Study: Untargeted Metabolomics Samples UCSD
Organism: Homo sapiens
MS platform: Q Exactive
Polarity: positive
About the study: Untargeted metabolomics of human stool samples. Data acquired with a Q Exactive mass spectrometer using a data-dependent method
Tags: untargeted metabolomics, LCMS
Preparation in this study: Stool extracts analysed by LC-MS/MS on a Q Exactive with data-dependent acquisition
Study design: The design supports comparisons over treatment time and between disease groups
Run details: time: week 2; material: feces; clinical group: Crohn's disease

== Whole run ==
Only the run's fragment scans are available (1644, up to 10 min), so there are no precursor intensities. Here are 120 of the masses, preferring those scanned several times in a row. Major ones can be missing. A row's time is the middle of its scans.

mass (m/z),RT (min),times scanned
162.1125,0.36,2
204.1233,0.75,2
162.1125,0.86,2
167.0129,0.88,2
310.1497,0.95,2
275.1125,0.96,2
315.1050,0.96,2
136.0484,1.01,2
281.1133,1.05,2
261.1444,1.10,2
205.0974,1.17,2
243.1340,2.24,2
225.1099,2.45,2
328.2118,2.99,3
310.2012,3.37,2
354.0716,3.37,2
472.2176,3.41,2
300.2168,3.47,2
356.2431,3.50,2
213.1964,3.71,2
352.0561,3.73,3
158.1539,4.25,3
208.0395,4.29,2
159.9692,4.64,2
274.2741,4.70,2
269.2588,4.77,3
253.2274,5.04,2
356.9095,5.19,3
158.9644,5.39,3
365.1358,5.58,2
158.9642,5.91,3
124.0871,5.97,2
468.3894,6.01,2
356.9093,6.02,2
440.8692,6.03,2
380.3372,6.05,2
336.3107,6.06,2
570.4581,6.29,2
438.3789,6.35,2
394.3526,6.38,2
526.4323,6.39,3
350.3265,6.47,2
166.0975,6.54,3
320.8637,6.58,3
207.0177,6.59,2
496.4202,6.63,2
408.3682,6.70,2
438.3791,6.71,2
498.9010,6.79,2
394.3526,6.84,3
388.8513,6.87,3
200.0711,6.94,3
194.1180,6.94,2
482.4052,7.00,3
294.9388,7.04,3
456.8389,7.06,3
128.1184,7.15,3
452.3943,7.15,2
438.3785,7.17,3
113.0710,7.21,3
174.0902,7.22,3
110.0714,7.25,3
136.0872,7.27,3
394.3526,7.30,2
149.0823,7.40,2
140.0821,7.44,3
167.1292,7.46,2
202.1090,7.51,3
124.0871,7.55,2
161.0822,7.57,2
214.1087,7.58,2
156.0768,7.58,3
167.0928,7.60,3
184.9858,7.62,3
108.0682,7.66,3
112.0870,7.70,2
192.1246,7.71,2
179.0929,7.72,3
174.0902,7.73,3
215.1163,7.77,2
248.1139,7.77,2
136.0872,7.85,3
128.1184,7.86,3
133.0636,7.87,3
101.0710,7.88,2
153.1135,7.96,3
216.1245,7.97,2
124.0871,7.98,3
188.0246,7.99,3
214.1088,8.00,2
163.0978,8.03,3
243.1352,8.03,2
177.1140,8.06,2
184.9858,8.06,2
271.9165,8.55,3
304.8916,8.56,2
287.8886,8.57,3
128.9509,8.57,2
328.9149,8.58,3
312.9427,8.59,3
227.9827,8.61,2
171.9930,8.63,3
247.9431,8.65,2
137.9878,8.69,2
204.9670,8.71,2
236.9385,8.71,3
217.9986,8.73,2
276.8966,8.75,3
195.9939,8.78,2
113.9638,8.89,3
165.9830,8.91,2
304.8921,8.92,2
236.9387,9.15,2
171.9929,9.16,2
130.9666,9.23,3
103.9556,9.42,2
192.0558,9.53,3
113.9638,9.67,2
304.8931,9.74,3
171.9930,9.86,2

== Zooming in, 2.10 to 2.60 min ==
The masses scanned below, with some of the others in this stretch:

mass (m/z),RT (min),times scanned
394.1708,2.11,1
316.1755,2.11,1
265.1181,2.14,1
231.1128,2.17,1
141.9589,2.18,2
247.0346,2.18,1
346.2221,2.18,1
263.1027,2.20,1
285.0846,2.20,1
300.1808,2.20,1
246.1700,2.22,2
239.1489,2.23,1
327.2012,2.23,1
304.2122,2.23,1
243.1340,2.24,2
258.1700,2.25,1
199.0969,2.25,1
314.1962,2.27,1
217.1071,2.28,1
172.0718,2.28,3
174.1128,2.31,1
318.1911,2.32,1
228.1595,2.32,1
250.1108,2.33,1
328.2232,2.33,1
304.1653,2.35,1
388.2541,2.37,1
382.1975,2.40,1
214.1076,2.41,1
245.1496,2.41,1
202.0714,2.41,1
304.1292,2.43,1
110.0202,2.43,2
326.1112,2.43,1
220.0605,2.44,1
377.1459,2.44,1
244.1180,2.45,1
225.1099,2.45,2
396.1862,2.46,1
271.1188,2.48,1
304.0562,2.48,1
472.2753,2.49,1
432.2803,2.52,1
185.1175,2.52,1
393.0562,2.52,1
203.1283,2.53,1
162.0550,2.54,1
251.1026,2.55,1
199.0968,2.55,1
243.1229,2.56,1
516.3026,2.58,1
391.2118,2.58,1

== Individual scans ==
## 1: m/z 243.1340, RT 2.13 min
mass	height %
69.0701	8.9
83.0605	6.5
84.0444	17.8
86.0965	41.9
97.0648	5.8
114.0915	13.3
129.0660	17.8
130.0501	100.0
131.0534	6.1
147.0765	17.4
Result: C11H19N2O4+; most likely C11H18N2O4 as [M+H]+. No structure assigned. Likely class: Carboxylic acids and derivatives.
Peak formulas, by exact mass:
- 147.0765 C5H11N2O3+ (C6H8O lost)
- 130.0501 C5H8NO3+
- 129.0660 C5H9N2O2+
- 114.0915 C6H12NO+
- 97.0648 C6H9O+
- 86.0965 C5H12N+
- 84.0444 C4H6NO+
- 83.0605 C4H7N2+
- 69.0701 C5H9+

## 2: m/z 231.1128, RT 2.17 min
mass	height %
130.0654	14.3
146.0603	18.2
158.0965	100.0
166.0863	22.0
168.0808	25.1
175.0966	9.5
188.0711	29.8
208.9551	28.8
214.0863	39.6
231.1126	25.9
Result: Level 3: C13H14N2O2 | [M+H]+ | Tetrahydroharman-3-carboxylic acid or isomer | CC1NC(C(=O)O)Cc2c1[nH]c1ccccc21.
Peak formulas, by exact mass:
- 231.1126 C13H15N2O2+ precursor
- 214.0863 C13H12NO2+ (NH3 lost)
- 188.0711 C11H10NO2+ (C2H5N lost)
- 168.0808 C12H10N+ (CH5NO2 lost)
- 158.0965 C11H12N+ (C2H3NO2 lost)
- 146.0603 C9H8NO+ (C4H7NO lost)
- 130.0654 C9H8N+

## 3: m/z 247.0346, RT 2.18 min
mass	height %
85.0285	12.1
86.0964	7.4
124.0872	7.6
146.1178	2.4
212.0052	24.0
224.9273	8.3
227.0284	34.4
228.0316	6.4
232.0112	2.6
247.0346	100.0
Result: Precursor loses HF to 227.0284.

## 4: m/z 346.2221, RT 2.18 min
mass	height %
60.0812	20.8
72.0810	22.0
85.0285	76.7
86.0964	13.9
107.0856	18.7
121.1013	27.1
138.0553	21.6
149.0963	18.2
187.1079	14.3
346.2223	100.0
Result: Lipid: CAR 10:1;O2 (C17H31NO6, [M+H]+).
Peak formulas, by exact mass:
- 346.2223 C17H32NO6+ precursor
- 149.0963 C10H13O+
- 138.0553 C7H8NO2+
- 121.1013 C9H13+
- 107.0856 C8H11+
- 86.0964 C5H12N+
- 85.0285 C4H5O2+
- 72.0810 C4H10N+
- 60.0812 C3H10N+

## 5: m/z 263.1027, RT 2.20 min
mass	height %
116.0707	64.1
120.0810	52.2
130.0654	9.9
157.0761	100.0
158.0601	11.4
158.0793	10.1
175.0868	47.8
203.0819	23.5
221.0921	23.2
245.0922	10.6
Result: The ion is C13H15N2O4+.
Peak formulas, by exact mass:
- 245.0922 C13H13N2O3+ (H2O lost)
- 221.0921 C11H13N2O3+ (C2H2O lost)
- 203.0819 C11H11N2O2+ (C2H4O2 lost)
- 175.0868 C10H11N2O+ (C3H4O3 lost)
- 158.0601 C10H8NO+
- 157.0761 C10H9N2+
- 130.0654 C9H8N+
- 120.0810 C8H10N+
- 116.0707 C5H10NO2+
Ranked candidates for C13H14N2O4 [M+H]+:
- 0.16 CC(=O)N1C(C(=O)O)CC2(O)c3ccccc3NC12
- 0.84 none of these

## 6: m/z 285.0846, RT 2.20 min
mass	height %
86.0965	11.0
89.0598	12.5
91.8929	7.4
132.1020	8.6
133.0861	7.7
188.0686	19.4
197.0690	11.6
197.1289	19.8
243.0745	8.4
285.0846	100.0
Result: The ion is C13H14N2NaO4+. This ion alone may not settle the call.
Peak formulas, by exact mass:
- 285.0846 C13H14N2NaO4+ precursor
- 243.0745 C11H12N2NaO3+ (C2H2O lost)
- 197.0690 C10H10N2NaO+ (C3H4O3 lost)
- 188.0686 C9H11NNaO2+ (C4H3NO2 lost)
- 89.0598 C4H9O2+

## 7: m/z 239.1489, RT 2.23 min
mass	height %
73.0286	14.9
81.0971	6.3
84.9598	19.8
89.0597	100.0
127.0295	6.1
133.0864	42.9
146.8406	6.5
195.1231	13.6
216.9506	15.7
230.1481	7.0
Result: Tentatively pentaethylene glycol, OCCOCCOCCOCCOCCO (C10H22O6, [M+H]+). Likely class: Organooxygen compounds.
Peak formulas, by exact mass:
- 195.1231 C8H19O5+ (C2H4O lost)
- 133.0864 C6H13O3+
- 89.0597 C4H9O2+
- 73.0286 C3H5O2+
Ranked candidates for C10H22O6 [M+H]+:
- 0.54 pentaethylene glycol, OCCOCCOCCOCCOCCO
- 0.46 none of these

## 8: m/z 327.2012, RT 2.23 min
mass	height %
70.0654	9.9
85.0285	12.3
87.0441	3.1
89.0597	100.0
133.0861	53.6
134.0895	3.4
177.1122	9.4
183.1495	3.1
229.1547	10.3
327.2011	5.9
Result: heptaethylene glycol, OCCOCCOCCOCCOCCOCCOCCO; C14H30O8, [M+H]+. No standard was run. Likely class: Organooxygen compounds.
Peak formulas, by exact mass:
- 327.2011 C14H31O8+ precursor
- 177.1122 C8H17O4+
- 133.0861 C6H13O3+
- 89.0597 C4H9O2+
- 85.0285 C4H5O2+
Ranked candidates for C14H30O8 [M+H]+:
- 0.91 heptaethylene glycol, OCCOCCOCCOCCOCCOCCOCCO
- 0.09 none of these

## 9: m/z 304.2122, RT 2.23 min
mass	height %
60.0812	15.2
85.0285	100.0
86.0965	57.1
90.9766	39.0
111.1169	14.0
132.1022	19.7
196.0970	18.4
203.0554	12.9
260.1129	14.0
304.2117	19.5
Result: acylcarnitine; CAR 8:0;O; C15H29NO5; [M+H]+. The places of the oxygens and of any double bond are not determined.
Peak formulas, by exact mass:
- 304.2117 C15H30NO5+ precursor
- 132.1022 C6H14NO2+
- 111.1169 C8H15+
- 86.0965 C5H12N+
- 85.0285 C4H5O2+
- 60.0812 C3H10N+

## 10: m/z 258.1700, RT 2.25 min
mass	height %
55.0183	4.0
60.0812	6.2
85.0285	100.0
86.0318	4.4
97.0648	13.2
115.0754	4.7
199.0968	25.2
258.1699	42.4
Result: Level 3: CAR 6:1 | C13H23NO4 | [M+H]+. Double-bond position and branching are not determined.
Peak formulas, by exact mass:
- 258.1699 C13H24NO4+ precursor
- 199.0968 C10H15O4+ (C3H9N lost)
- 115.0754 C6H11O2+
- 97.0648 C6H9O+
- 85.0285 C4H5O2+
- 60.0812 C3H10N+

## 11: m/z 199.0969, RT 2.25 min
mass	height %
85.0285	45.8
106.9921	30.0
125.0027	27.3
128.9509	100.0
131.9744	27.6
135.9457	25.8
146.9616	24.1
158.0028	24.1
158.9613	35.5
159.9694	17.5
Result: Best ion formula, uncertain: C10H15O4+. This ion alone may not settle the call. Some main peaks are unassigned, so the spectrum may be mixed.

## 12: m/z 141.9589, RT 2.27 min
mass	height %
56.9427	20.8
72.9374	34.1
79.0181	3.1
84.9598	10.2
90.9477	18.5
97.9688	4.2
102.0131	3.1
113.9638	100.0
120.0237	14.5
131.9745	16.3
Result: Reads as inorganic or metal-containing ion.

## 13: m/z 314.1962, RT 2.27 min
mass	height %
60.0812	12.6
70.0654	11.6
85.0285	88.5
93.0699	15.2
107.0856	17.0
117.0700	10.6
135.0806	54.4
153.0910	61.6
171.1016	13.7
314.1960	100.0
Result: CAR 9:2;O, C16H27NO5, [M+H]+; acylcarnitine by its class-specific fragments.
Peak formulas, by exact mass:
- 314.1960 C16H28NO5+ precursor
- 171.1016 C9H15O3+
- 153.0910 C9H13O2+
- 135.0806 C9H11O+
- 117.0700 C9H9+
- 107.0856 C8H11+
- 93.0699 C7H9+
- 85.0285 C4H5O2+
- 70.0654 C4H8N+
- 60.0812 C3H10N+

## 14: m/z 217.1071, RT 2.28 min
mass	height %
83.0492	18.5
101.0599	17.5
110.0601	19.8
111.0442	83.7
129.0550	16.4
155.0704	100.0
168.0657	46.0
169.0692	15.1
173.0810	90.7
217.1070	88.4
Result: Tentatively Lactone G (AA-DEG), O=C1CCCCC(=O)OCCOCCO1 (C10H16O5, [M+H]+).
Peak formulas, by exact mass:
- 217.1070 C10H17O5+ precursor
- 173.0810 C8H13O4+ (C2H4O lost)
- 155.0704 C8H11O3+ (C2H6O2 lost)
- 129.0550 C6H9O3+ (C4H8O2 lost)
- 111.0442 C6H7O2+
- 101.0599 C5H9O2+
- 83.0492 C5H7O+
Ranked candidates for C10H16O5 [M+H]+:
- 0.60 Lactone G (AA-DEG), O=C1CCCCC(=O)OCCOCCO1
- 0.40 none of these

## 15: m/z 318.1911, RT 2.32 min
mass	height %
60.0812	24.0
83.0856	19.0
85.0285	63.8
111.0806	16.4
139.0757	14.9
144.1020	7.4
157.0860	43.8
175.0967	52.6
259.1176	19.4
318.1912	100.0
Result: Tentatively the lipid CAR 8:1;O2 (C15H27NO6, [M+H]+).
Peak formulas, by exact mass:
- 318.1912 C15H28NO6+ precursor
- 259.1176 C12H19O6+ (C3H9N lost)
- 175.0967 C8H15O4+
- 157.0860 C8H13O3+
- 144.1020 C7H14NO2+
- 139.0757 C8H11O2+
- 111.0806 C7H11O+
- 85.0285 C4H5O2+
- 83.0856 C6H11+
- 60.0812 C3H10N+

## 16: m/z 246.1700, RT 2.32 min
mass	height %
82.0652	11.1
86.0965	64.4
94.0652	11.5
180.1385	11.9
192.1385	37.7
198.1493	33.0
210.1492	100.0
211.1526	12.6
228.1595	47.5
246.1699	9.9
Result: The ion is C12H24NO4+.
Peak formulas, by exact mass:
- 246.1699 C12H24NO4+ precursor
- 228.1595 C12H22NO3+ (H2O lost)
- 210.1492 C12H20NO2+ (2 H2O lost)
- 198.1493 C11H20NO2+ (CH4O2 lost)
- 192.1385 C12H18NO+ (3 H2O lost)
- 180.1385 C11H18NO+
- 94.0652 C6H8N+
- 86.0965 C5H12N+
- 82.0652 C5H8N+

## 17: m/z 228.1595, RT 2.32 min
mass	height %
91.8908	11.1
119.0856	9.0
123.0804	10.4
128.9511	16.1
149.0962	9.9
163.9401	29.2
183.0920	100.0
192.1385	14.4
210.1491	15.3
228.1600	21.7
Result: Best ion formula, uncertain: C12H22NO3+. Some main peaks are unassigned, so the spectrum may be mixed.

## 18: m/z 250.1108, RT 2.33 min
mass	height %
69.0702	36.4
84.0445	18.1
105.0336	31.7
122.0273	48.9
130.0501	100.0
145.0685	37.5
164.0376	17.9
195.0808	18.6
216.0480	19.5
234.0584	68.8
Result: C10H20NO4S+; most likely C10H19NO4S as [M+H]+. No structure assigned. Likely class: Carboxylic acids and derivatives.
Peak formulas, by exact mass:
- 164.0376 C5H10NO3S+ (C5H10O lost)
- 145.0685 C7H13OS+
- 130.0501 C5H8NO3+
- 122.0273 C3H8NO2S+
- 105.0336 C7H5O+
- 84.0445 C4H6NO+
- 69.0702 C5H9+
Ranked candidates for C10H19NO4S [M+H]+:
- 0.32 N-acetylfelinine*, CC(=O)NC(CSC(C)(C)CCO)C(=O)O
- 0.68 none of these

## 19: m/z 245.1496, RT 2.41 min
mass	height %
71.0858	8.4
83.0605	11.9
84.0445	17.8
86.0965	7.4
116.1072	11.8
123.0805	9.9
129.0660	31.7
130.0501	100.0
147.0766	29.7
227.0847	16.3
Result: C11H20N2O4, [M+H]+, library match (level 2). SMILES CCCCCC(=O)NC(CCC(N)=O)C(=O)O.
Peak formulas, by exact mass:
- 147.0766 C5H11N2O3+ (C6H10O lost)
- 130.0501 C5H8NO3+
- 129.0660 C5H9N2O2+
- 116.1072 C6H14NO+
- 84.0445 C4H6NO+
- 83.0605 C4H7N2+
- 71.0858 C5H11+

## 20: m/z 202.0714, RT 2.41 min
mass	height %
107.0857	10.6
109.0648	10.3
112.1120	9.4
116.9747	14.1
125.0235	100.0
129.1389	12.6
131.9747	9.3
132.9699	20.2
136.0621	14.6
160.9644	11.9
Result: Fragments with one fitting formula: 136.0621 C5H6N5+, 125.0235 C6H5O3+.

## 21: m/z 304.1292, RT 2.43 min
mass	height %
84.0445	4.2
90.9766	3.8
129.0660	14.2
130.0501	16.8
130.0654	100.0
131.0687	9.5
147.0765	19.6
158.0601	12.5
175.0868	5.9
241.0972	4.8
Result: Likely indol-3-ylacetylglutamine, NC(=O)CCC(NC(=O)Cc1c[nH]c2ccccc12)C(=O)O (C15H17N3O4, [M+H]+). Likely class: Carboxylic acids and derivatives.
Peak formulas, by exact mass:
- 241.0972 C14H13N2O2+ (CH5NO2 lost)
- 175.0868 C10H11N2O+
- 158.0601 C10H8NO+
- 147.0765 C5H11N2O3+
- 130.0654 C9H8N+ indolylmethyl (quinolinium)
- 130.0501 C5H8NO3+
- 129.0660 C5H9N2O2+
- 84.0445 C4H6NO+
Ranked candidates for C15H17N3O4 [M+H]+:
- 0.72 indol-3-ylacetylglutamine, NC(=O)CCC(NC(=O)Cc1c[nH]c2ccccc12)C(=O)O
- 0.28 none of these

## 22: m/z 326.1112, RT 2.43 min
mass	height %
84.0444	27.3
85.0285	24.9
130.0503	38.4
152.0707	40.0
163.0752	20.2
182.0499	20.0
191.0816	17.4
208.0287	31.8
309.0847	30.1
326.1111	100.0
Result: Appears at about the same time as scan 21, and together they fit one molecule, C15H17N3O4, as [M+H]+ there and [M+Na]+ here. Tentatively indol-3-ylacetylglutamine, NC(=O)CCC(NC(=O)Cc1c[nH]c2ccccc12)C(=O)O (C15H17N3O4, [M+Na]+). Likely class: Carboxylic acids and derivatives. This ion alone may not settle the call.
Peak formulas, by exact mass:
- 326.1111 C15H17N3NaO4+ precursor
- 309.0847 C15H14N2NaO4+ (NH3 lost)
- 191.0816 C10H11N2O2+
- 163.0752 C10H11O2+
- 152.0707 C8H10NO2+
- 130.0503 C5H8NO3+
- 85.0285 C4H5O2+
- 84.0444 C4H6NO+

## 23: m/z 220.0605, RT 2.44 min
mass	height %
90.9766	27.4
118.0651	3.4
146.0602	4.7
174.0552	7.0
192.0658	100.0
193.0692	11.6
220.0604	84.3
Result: Best ion formula, uncertain: C11H10NO4+. This spectrum alone may not be enough to confirm it.
Peak formulas, by exact mass:
- 220.0604 C11H10NO4+ precursor
- 192.0658 C10H10NO3+ (CO lost)
- 174.0552 C10H8NO2+ (CH2O2 lost)
- 146.0602 C9H8NO+ (C2H2O3 lost)
Ranked candidates for C11H9NO4 [M+H]+:
- 0.40 4-hydroxy-8-methoxyquinoline-2-carboxylic acid, COc1cccc2c(O)cc(C(=O)O)nc12
- 0.60 none of these

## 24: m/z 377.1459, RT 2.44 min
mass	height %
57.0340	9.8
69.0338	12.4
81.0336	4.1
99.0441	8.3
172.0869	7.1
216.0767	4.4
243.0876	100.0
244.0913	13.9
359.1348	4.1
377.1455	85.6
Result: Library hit: Riboflavin; C17H20N4O6; [M+H]+; Cc1cc2nc3c(=O)[nH]c(=O)nc-3n(CC(O)C(O)C(O)CO)c2cc1C. No standard was run, so an isomer is possible.
Peak formulas, by exact mass:
- 377.1455 C17H21N4O6+ precursor
- 359.1348 C17H19N4O5+ (H2O lost)
- 243.0876 C12H11N4O2+
- 216.0767 C11H10N3O2+
- 172.0869 C10H10N3+
- 99.0441 C5H7O2+
- 81.0336 C5H5O+
- 69.0338 C4H5O+
- 57.0340 C3H5O+

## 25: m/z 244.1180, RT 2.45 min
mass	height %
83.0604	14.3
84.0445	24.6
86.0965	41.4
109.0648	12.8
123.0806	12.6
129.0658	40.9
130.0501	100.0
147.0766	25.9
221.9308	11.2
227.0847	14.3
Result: C11H18NO5+; most likely C11H17NO5 as [M+H]+. No structure assigned. Likely class: Carboxylic acids and derivatives.
Peak formulas, by exact mass:
- 130.0501 C5H8NO3+
- 123.0806 C8H11O+
- 109.0648 C7H9O+
- 86.0965 C5H12N+
- 84.0445 C4H6NO+

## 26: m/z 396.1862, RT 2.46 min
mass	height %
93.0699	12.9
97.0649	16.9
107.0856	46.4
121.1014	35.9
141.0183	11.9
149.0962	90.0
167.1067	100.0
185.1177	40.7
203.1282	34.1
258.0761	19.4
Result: C16H30NO10+; most likely C16H26O10 as [M+NH4]+. No structure assigned.
Peak formulas, by exact mass:
- 203.1282 C10H19O4+
- 185.1177 C10H17O3+
- 167.1067 C10H15O2+
- 149.0962 C10H13O+
- 141.0183 C6H5O4+
- 121.1014 C9H13+
- 107.0856 C8H11+
- 97.0649 C6H9O+
- 93.0699 C7H9+

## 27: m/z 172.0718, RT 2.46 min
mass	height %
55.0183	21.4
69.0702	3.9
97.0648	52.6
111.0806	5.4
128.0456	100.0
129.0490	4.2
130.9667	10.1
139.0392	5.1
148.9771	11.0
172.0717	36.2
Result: Tentatively Metronidazole, Cc1ncc([N+](=O)[O-])n1CCO (C6H9N3O3, [M+H]+).
Peak formulas, by exact mass:
- 172.0717 C6H10N3O3+ precursor
- 128.0456 C4H6N3O2+ (C2H4O lost)
- 55.0183 C3H3O+
Ranked candidates for C6H9N3O3 [M+H]+:
- 0.70 Metronidazole, Cc1ncc([N+](=O)[O-])n1CCO
- 0.30 none of these

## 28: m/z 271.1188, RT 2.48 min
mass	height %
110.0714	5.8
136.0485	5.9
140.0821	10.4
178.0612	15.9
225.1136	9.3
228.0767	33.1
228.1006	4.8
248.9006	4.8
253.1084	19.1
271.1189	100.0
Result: Best ion formula, uncertain: C14H15N4O2+.
Peak formulas, by exact mass:
- 271.1189 C14H15N4O2+ precursor
- 253.1084 C14H13N4O+ (H2O lost)
- 228.1006 C12H12N4O+•
- 228.0767 C12H10N3O2+ (C2H5N lost)
- 225.1136 C13H13N4+ (CH2O2 lost)
- 178.0612 C8H8N3O2+ (C6H7N lost)
- 140.0821 C6H10N3O+
- 110.0714 C5H8N3+

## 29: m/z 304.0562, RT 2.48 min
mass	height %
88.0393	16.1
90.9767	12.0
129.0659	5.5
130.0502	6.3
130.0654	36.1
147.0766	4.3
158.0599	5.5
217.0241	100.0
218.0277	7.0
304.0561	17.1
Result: Best formula C13H9N3O6 as [M+H]+; not identified further.
Peak formulas, by exact mass:
- 304.0561 C13H10N3O6+ precursor
- 158.0599 C10H8NO+
- 130.0654 C9H8N+

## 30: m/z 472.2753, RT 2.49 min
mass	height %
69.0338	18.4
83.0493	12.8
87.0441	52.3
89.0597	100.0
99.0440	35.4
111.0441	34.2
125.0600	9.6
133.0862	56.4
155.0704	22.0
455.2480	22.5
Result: The ion is C20H42NO11+.
Peak formulas, by exact mass:
- 455.2480 C20H39O11+ (NH3 lost)
- 155.0704 C8H11O3+
- 133.0862 C6H13O3+
- 125.0600 C7H9O2+
- 111.0441 C6H7O2+
- 99.0440 C5H7O2+
- 89.0597 C4H9O2+
- 87.0441 C4H7O2+
- 83.0493 C5H7O+
- 69.0338 C4H5O+

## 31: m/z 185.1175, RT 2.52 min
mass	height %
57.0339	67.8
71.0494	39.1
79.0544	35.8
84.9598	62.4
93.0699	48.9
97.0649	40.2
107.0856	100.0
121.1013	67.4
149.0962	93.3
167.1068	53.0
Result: The ion is C10H17O3+.
Peak formulas, by exact mass:
- 167.1068 C10H15O2+ (H2O lost)
- 149.0962 C10H13O+ (2 H2O lost)
- 121.1013 C9H13+ (CH2O2 + H2O lost)
- 107.0856 C8H11+ (C2H6O3 lost)
- 97.0649 C6H9O+ (C4H8O2 lost)
- 93.0699 C7H9+ (C3H8O3 lost)
- 79.0544 C6H7+
- 71.0494 C4H7O+
- 57.0339 C3H5O+

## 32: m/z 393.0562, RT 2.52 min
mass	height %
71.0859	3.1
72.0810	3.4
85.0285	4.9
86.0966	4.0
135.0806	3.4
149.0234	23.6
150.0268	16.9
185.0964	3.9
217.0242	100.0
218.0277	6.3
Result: Precursor loses C6H8O6 to 217.0242. Candidate ion formulas, none certain: C16H13N2O10+ 0.79. Top candidate: [M+H]+ of C16H12N2O10. Under C16H13N2O10+: fragment formulas: 149.0234 C8H5O3+, 85.0285 C4H5O2+.

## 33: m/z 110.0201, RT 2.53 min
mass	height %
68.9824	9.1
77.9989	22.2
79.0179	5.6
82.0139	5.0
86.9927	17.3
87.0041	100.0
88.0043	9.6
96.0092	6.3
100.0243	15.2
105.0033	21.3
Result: Reads as inorganic or metal-containing ion.

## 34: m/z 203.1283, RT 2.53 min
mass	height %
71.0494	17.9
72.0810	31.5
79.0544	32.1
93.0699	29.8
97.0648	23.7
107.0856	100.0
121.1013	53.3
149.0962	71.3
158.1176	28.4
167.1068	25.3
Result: C10H19O4+; most likely C10H18O4 as [M+H]+. No structure assigned.
Peak formulas, by exact mass:
- 167.1068 C10H15O2+ (2 H2O lost)
- 149.0962 C10H13O+ (3 H2O lost)
- 121.1013 C9H13+
- 107.0856 C8H11+
- 97.0648 C6H9O+
- 93.0699 C7H9+
- 79.0544 C6H7+
- 71.0494 C4H7O+

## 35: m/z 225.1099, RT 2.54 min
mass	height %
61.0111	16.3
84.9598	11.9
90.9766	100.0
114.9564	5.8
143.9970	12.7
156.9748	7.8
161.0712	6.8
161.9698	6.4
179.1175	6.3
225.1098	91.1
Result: Comes out with scan 34, and together they fit one molecule, C10H18O4, as [M+H]+ there and [M+Na]+ here. That would make the ion C10H18NaO4+.

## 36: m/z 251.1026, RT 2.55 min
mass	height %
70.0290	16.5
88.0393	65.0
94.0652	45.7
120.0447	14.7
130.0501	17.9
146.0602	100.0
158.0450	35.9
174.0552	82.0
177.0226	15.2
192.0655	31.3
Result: [M+H]+ of C12H14N2O4; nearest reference CC(=O)NC(CC(=O)c1ccccc1N)C(=O)O, or a close isomer.
Peak formulas, by exact mass:
- 192.0655 C10H10NO3+ (C2H5NO lost)
- 174.0552 C10H8NO2+ (C2H7NO2 lost)
- 158.0450 C6H8NO4+ (C6H7N lost)
- 146.0602 C9H8NO+
- 130.0501 C5H8NO3+
- 120.0447 C7H6NO+
- 94.0652 C6H8N+
- 88.0393 C3H6NO2+
- 70.0290 C3H4NO+

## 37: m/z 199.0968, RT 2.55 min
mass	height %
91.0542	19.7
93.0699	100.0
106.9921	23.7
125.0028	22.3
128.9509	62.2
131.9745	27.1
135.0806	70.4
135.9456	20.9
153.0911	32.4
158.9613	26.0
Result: C10H15O4+; most likely C10H14O4 as [M+H]+. No structure assigned.
Peak formulas, by exact mass:
- 153.0911 C9H13O2+ (CH2O2 lost)
- 135.0806 C9H11O+ (CH2O2 + H2O lost)
- 93.0699 C7H9+
- 91.0542 C7H7+

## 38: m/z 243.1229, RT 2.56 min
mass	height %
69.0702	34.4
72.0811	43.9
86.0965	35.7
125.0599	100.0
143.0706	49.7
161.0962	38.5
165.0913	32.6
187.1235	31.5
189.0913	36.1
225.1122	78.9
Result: Precursor loses H2O to 225.1122, 3 H2O to 189.0913. Fragments with one fitting formula: 165.0913 C10H13O2+, 143.0706 C7H11O3+, 125.0599 C7H9O2+, 86.0965 C5H12N+, 72.0811 C4H10N+, 69.0702 C5H9+. Often a marker: 86.0965 (leucine or isoleucine immonium); isomers are possible.

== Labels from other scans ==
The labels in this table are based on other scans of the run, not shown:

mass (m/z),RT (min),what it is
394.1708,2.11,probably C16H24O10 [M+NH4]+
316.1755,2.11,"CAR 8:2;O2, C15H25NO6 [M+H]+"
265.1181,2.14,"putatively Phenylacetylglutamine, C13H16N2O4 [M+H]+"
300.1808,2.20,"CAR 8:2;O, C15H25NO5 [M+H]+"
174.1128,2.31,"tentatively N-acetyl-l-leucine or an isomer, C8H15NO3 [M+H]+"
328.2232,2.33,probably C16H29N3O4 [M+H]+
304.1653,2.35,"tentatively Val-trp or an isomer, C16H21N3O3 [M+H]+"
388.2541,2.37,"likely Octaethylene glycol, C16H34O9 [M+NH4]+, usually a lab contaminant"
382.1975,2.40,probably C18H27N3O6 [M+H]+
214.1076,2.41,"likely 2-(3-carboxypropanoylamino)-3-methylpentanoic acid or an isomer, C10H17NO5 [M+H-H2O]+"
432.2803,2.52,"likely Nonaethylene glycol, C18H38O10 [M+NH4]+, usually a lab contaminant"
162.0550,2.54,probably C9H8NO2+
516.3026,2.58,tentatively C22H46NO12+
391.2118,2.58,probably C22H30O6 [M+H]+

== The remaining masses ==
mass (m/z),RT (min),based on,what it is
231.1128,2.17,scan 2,"tentatively Tetrahydroharman-3-carboxylic acid or an isomer, C13H14N2O2 [M+H]+"
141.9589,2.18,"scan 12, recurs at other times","probably an inorganic or metal-containing ion (perhaps background, or a peak's tail)"
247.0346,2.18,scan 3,not assigned
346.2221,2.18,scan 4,"CAR 10:1;O2, C17H31NO6 [M+H]+"
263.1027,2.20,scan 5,C13H15N2O4+
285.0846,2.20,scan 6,probably C13H14N2NaO4+
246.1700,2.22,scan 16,C12H24NO4+
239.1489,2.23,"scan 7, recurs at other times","tentatively pentaethylene glycol, C10H22O6 [M+H]+, usually a lab contaminant (perhaps background, or a peak's tail)"
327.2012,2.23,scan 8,"heptaethylene glycol, C14H30O8 [M+H]+, usually a lab contaminant"
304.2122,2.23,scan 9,"CAR 8:0;O, C15H29NO5 [M+H]+"
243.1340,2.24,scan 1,probably C11H18N2O4 [M+H]+
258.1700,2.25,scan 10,"CAR 6:1, C13H23NO4 [M+H]+"
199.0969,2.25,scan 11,tentatively C10H15O4+ (the spectrum may be mixed)
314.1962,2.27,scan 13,"CAR 9:2;O, C16H27NO5 [M+H]+"
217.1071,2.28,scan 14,"tentatively Lactone G (AA-DEG), C10H16O5 [M+H]+, usually a lab contaminant"
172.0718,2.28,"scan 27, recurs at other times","tentatively Metronidazole, C6H9N3O3 [M+H]+ (perhaps background, or a peak's tail)"
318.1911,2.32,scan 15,"tentatively CAR 8:1;O2, C15H27NO6 [M+H]+"
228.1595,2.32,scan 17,tentatively C12H22NO3+ (the spectrum may be mixed)
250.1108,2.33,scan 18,probably C10H19NO4S [M+H]+
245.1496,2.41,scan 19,"putatively CCCCCC(=O)NC(CCC(N)=O)C(=O)O, C11H20N2O4 [M+H]+"
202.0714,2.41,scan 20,not assigned
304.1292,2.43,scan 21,"likely indol-3-ylacetylglutamine, C15H17N3O4 [M+H]+"
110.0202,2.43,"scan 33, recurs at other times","probably an inorganic or metal-containing ion (perhaps background, or a peak's tail)"
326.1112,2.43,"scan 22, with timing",probably [M+Na]+ of the molecule that gives 304.1292 (likely indol-3-ylacetylglutamine)
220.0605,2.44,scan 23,tentatively C11H10NO4+
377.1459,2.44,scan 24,"putatively Riboflavin, C17H20N4O6 [M+H]+"
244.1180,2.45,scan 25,probably C11H17NO5 [M+H]+
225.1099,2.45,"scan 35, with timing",probably [M+Na]+ of the molecule that gives 203.1283 (C10H18O4)
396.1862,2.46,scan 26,probably C16H26O10 [M+NH4]+
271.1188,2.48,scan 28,tentatively C14H15N4O2+
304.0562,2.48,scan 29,probably C13H9N3O6 [M+H]+
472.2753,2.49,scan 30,C20H42NO11+
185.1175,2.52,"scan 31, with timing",probably [M+H-H2O]+ of the molecule that gives 203.1283 (C10H18O4)
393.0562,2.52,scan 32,not assigned
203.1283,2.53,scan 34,probably C10H18O4 [M+H]+
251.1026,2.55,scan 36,"tentatively CC(=O)NC(CC(=O)c1ccccc1N)C(=O)O or an isomer, C12H14N2O4 [M+H]+"
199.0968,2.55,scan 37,probably C10H14O4 [M+H]+
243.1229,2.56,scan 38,not assigned

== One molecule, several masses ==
- At 2.43 min, 2 masses probably come from one molecule, likely indol-3-ylacetylglutamine (C15H17N3O4): 304.1292 [M+H]+ and 326.1112 [M+Na]+.
- At 2.53 min, 3 masses probably come from one molecule, C10H18O4: 203.1283 [M+H]+, 225.1099 [M+Na]+ and 185.1175 [M+H-H2O]+.